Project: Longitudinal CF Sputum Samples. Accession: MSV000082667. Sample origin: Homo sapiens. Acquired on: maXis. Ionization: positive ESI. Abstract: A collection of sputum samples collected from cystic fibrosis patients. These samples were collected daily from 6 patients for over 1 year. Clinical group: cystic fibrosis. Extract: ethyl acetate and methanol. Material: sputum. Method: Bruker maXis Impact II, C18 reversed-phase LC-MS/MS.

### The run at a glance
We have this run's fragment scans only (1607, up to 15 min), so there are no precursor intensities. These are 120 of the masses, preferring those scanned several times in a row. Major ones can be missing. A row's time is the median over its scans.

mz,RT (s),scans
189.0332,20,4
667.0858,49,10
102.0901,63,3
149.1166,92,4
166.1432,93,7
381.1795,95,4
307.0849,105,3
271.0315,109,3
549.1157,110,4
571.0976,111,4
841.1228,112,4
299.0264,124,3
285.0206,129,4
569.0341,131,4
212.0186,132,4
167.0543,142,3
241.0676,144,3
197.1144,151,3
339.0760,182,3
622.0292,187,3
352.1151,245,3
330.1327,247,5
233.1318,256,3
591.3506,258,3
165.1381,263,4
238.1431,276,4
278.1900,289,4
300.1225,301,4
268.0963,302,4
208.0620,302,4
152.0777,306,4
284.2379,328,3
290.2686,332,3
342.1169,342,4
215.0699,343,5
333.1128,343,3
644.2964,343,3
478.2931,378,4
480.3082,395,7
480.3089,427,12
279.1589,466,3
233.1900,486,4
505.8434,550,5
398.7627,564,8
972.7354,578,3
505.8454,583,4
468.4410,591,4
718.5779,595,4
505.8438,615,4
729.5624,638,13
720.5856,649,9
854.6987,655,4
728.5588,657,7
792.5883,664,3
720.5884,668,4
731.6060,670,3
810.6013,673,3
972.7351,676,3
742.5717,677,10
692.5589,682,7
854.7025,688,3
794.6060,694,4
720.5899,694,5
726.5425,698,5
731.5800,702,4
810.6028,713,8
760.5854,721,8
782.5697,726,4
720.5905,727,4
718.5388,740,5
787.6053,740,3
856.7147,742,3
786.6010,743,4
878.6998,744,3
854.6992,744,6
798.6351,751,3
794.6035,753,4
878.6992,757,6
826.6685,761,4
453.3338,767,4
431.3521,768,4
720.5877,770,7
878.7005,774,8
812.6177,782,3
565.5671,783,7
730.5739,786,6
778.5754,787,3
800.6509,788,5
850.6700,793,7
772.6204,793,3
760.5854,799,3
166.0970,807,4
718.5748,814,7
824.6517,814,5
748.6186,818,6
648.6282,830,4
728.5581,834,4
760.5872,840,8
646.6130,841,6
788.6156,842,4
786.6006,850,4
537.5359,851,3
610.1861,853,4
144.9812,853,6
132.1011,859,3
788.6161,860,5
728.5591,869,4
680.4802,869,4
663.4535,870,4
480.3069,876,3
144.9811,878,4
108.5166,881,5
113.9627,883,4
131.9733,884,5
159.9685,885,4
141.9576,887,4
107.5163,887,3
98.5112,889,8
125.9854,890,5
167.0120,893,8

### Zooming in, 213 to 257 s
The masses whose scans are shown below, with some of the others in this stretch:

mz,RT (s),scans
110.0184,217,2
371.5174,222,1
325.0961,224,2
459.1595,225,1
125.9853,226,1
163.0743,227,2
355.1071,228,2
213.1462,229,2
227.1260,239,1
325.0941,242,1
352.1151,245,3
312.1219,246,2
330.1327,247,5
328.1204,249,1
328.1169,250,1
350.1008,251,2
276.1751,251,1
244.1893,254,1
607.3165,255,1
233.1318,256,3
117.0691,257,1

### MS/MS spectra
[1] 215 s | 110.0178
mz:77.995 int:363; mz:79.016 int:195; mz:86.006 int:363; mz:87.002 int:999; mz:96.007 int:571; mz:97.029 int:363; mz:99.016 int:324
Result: Probably not a sample metabolite as such: magnesium adduct ion, MgC2H7O2Na+.

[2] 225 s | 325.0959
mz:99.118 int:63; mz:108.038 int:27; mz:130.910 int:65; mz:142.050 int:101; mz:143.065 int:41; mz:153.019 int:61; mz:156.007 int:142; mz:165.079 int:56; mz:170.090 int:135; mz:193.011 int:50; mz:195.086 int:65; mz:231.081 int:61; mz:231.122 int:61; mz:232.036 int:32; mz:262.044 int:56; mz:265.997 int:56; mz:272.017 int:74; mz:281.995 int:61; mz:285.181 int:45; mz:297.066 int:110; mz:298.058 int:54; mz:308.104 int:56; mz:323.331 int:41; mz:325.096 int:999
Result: Neutral losses: C2H4 to 297.066. Low-mass fragments fit 99.118 C7H15+. Formula: undetermined. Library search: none.

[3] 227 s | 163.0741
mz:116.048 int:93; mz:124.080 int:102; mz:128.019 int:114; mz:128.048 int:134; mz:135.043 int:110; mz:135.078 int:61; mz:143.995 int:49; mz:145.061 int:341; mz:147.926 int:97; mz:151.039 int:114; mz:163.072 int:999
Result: Neutral losses: CO to 135.078, C2H4 to 135.043. Formula: undetermined. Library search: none.

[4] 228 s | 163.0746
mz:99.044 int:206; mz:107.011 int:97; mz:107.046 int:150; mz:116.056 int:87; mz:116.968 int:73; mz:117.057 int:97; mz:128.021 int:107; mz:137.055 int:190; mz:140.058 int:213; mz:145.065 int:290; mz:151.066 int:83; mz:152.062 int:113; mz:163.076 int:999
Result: C10H11O2+; most likely C10H10O2 as [M+H]+. No structure assigned.

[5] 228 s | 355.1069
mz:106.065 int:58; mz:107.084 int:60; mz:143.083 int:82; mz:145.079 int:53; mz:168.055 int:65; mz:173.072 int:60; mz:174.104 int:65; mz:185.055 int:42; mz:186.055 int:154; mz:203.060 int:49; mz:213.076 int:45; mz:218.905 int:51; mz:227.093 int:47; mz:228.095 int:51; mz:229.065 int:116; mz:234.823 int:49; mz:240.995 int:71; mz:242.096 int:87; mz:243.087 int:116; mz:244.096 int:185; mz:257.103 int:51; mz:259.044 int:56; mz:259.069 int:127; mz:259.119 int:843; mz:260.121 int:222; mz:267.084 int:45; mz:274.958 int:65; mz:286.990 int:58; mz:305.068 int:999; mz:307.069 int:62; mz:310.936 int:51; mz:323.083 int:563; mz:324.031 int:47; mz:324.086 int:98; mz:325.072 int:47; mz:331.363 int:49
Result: Neutral losses: CH4O to 323.083. Low-mass fragments fit 106.065 C7H8N+. Ranked ion formulas (unconfirmed): C14H19N4O5S+, score 0.12. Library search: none.

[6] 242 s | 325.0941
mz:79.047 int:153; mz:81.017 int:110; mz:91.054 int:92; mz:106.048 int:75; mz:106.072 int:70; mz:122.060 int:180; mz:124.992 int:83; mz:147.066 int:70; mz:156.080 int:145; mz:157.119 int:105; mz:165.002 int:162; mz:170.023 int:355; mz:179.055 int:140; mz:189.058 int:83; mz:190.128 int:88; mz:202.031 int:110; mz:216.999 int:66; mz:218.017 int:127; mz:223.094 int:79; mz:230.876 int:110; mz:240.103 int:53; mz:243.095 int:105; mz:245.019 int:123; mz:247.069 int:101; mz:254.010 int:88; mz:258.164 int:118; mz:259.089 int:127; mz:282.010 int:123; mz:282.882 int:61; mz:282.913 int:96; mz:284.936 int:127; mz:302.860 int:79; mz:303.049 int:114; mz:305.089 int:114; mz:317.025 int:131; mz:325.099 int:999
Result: Neutral losses: HF to 305.089. Low-mass fragments fit 91.054 C7H7+. Commonly read as 91.054 (benzyl or tropylium), though other structures fit. Formula: undetermined. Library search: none.

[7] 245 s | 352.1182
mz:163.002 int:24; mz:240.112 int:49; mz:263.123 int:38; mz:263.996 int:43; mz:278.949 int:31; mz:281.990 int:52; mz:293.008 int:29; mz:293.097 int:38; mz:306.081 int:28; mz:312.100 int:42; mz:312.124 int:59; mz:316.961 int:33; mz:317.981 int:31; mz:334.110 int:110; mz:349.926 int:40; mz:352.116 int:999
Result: Composition C18H19NNaO5+; not identified further. Another ion of the same compound would help confirm this.

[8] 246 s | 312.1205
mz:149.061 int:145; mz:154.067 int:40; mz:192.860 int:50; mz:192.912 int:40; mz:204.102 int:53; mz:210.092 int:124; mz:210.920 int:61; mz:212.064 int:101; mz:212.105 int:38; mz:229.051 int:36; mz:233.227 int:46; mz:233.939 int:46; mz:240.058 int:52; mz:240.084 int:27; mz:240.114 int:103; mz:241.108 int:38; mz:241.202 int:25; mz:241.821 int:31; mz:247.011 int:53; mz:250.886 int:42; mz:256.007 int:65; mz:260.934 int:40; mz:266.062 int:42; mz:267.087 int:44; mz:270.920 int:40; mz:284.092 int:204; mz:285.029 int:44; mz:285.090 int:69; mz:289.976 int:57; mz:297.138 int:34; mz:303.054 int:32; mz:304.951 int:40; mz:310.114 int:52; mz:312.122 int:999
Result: Tentative composition C18H18NO4+. Another ion of the same compound would help confirm this.

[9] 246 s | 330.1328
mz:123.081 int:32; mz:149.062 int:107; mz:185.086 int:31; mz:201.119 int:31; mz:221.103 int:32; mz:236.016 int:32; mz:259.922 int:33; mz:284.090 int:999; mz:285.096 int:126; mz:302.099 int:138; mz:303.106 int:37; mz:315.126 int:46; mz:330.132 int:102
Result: C18H20NO5+; most likely C18H19NO5 as [M+H]+. No structure assigned. This scan alone may not settle the call.
Peaks: 284.090 C16H14NO4+ (loss of C2H6O) | 302.099 C16H16NO5+ (loss of C2H4) | 330.132 precursor

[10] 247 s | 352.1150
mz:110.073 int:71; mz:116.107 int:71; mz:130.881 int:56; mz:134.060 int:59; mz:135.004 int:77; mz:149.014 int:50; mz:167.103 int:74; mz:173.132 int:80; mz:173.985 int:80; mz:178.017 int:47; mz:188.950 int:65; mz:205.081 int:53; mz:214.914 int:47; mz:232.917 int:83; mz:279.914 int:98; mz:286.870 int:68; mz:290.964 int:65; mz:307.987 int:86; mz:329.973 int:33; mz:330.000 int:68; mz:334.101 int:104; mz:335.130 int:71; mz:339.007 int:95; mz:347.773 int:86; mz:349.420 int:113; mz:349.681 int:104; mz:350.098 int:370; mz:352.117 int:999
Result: Elutes with scan 9, and together they fit one molecule, C18H19NO5, as [M+H]+ there and [M+Na]+ here. The ion is then C18H19NNaO5+.

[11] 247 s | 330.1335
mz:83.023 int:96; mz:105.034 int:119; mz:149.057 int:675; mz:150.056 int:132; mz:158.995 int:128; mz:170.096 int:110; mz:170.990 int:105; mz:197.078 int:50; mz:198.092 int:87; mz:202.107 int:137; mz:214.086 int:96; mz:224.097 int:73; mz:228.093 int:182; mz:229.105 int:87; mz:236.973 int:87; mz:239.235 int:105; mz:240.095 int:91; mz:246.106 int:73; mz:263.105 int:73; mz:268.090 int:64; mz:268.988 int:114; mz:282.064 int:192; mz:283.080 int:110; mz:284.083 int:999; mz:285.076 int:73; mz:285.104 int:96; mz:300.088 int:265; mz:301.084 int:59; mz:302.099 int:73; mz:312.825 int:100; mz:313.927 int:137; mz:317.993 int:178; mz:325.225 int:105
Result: Composition C18H20NO5+; not identified further. This scan alone may not settle the call. Much of the strong signal is not assigned to this ion.

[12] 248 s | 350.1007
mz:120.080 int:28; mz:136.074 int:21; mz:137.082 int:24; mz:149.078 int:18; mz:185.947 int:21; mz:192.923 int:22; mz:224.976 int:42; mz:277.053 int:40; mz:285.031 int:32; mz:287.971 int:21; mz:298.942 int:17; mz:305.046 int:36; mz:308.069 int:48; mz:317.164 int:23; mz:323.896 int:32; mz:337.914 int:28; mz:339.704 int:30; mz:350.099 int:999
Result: Composition C18H17NNaO5+; not identified further. Another ion of the same compound would help confirm this.

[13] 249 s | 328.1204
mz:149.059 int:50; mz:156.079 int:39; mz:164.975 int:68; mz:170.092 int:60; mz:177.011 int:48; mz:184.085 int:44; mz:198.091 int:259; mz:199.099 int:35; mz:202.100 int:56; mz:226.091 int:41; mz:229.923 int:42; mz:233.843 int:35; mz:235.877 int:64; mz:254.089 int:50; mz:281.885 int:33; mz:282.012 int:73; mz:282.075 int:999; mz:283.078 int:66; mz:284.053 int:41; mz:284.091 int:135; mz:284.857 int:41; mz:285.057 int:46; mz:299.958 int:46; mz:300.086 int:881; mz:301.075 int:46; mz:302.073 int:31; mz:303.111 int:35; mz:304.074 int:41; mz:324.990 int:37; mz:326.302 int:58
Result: C18H18NO5+; most likely C18H17NO5 as [M+H]+. No structure assigned.
Peaks: 149.059 C9H9O2+ | 198.091 C13H12NO+ | 282.075 C16H12NO4+ (loss of C2H6O) | 284.053 C15H10NO5+ (loss of C3H8) | 284.091 C16H14NO4+ (loss of C2H4O) | 300.086 C16H14NO5+ (loss of C2H4)

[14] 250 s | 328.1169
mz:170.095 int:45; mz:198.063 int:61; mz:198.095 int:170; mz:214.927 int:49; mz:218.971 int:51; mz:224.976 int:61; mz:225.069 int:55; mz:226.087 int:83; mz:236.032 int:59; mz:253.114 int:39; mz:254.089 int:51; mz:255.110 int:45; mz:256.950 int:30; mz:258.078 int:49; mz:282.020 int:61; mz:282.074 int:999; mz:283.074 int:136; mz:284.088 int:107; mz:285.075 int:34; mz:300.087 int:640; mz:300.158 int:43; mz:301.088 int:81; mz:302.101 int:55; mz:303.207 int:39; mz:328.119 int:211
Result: C18H18NO5+; most likely C18H17NO5 as [M+H]+. No structure assigned.
Peaks: 170.095 C12H12N+ | 226.087 C14H12NO2+ | 258.078 C14H12NO4+ (loss of C4H6O) | 282.074 C16H12NO4+ (loss of C2H6O) | 284.088 C16H14NO4+ (loss of C2H4O) | 300.087 C16H14NO5+ (loss of C2H4) | 302.101 C16H16NO5+ (loss of C2H2) | 328.119 precursor

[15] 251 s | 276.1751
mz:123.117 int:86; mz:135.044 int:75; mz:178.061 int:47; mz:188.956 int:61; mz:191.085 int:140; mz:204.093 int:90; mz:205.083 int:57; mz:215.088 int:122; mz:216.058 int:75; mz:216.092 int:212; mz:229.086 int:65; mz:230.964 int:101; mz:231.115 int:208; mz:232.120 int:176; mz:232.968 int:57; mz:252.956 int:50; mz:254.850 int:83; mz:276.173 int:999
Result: Composition C20H22N+; not identified further.

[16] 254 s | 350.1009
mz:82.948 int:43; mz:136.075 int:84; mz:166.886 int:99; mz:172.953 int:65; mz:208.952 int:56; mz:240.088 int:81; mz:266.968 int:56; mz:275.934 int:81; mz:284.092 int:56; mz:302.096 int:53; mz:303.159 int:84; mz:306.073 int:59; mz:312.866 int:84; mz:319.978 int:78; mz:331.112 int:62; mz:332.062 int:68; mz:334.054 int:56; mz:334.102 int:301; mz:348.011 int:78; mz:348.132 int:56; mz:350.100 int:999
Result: Elutes with scan 13, and the two masses fit one molecule, C18H17NO5, as [M+H]+ there and [M+Na]+ here. The ion is then C18H17NNaO5+.

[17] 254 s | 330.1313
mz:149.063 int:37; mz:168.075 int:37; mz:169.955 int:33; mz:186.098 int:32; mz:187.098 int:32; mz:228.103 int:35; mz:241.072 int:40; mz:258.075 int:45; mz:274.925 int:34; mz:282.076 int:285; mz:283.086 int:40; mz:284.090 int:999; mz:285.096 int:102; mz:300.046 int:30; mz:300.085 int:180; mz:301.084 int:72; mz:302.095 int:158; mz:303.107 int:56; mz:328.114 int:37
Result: C18H20NO5+; most likely C18H19NO5 as [M+H]+. No structure assigned.
Peaks: 258.075 C14H12NO4+ (loss of C4H8O) | 282.076 C16H12NO4+ | 284.090 C16H14NO4+ (loss of C2H6O) | 300.085 C16H14NO5+ (loss of C2H6)

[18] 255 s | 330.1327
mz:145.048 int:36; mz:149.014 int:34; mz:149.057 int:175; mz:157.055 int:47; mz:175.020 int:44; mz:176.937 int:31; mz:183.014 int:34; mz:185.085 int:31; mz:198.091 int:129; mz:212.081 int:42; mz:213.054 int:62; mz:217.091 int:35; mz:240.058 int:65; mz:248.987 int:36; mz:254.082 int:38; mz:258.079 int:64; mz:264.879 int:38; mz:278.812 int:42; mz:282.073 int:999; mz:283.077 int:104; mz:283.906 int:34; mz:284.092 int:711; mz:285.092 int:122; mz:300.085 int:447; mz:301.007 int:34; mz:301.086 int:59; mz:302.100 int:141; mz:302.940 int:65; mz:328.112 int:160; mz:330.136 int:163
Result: C18H20NO5+; most likely C18H19NO5 as [M+H]+. No structure assigned.
Peaks: 198.091 C13H12NO+ | 213.054 C13H9O3+ | 282.073 C16H12NO4+ | 284.092 C16H14NO4+ (loss of C2H6O) | 300.085 C16H14NO5+ (loss of C2H6) | 302.100 C16H16NO5+ (loss of C2H4) | 330.136 precursor

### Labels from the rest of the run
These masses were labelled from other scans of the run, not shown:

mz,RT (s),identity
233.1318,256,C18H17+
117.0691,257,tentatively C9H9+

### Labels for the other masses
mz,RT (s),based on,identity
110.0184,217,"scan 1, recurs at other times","probably a magnesium adduct ion (perhaps background, or a peak's tail)"
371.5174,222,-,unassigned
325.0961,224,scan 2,unassigned
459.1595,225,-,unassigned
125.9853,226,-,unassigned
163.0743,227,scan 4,probably C10H10O2 [M+H]+
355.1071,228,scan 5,unassigned
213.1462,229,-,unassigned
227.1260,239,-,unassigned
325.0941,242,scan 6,unassigned
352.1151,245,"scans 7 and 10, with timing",probably [M+Na]+ of the molecule that gives 330.1327 (C18H19NO5)
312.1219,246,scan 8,tentatively C18H18NO4+
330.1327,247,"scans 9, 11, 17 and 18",probably C18H19NO5 [M+H]+
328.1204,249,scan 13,probably C18H17NO5 [M+H]+
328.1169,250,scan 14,probably C18H17NO5 [M+H]+
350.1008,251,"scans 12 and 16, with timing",probably [M+Na]+ of the molecule that gives 328.1169 (C18H17NO5)
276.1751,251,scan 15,probably C20H22N+
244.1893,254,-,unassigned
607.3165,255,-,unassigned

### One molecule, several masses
- At 247 s, 2 masses probably come from one molecule, C18H19NO5: 330.1327 [M+H]+ and 352.1151 [M+Na]+.
- At 250 s, 2 masses probably come from one molecule, C18H17NO5: 328.1169 [M+H]+ and 350.1008 [M+Na]+.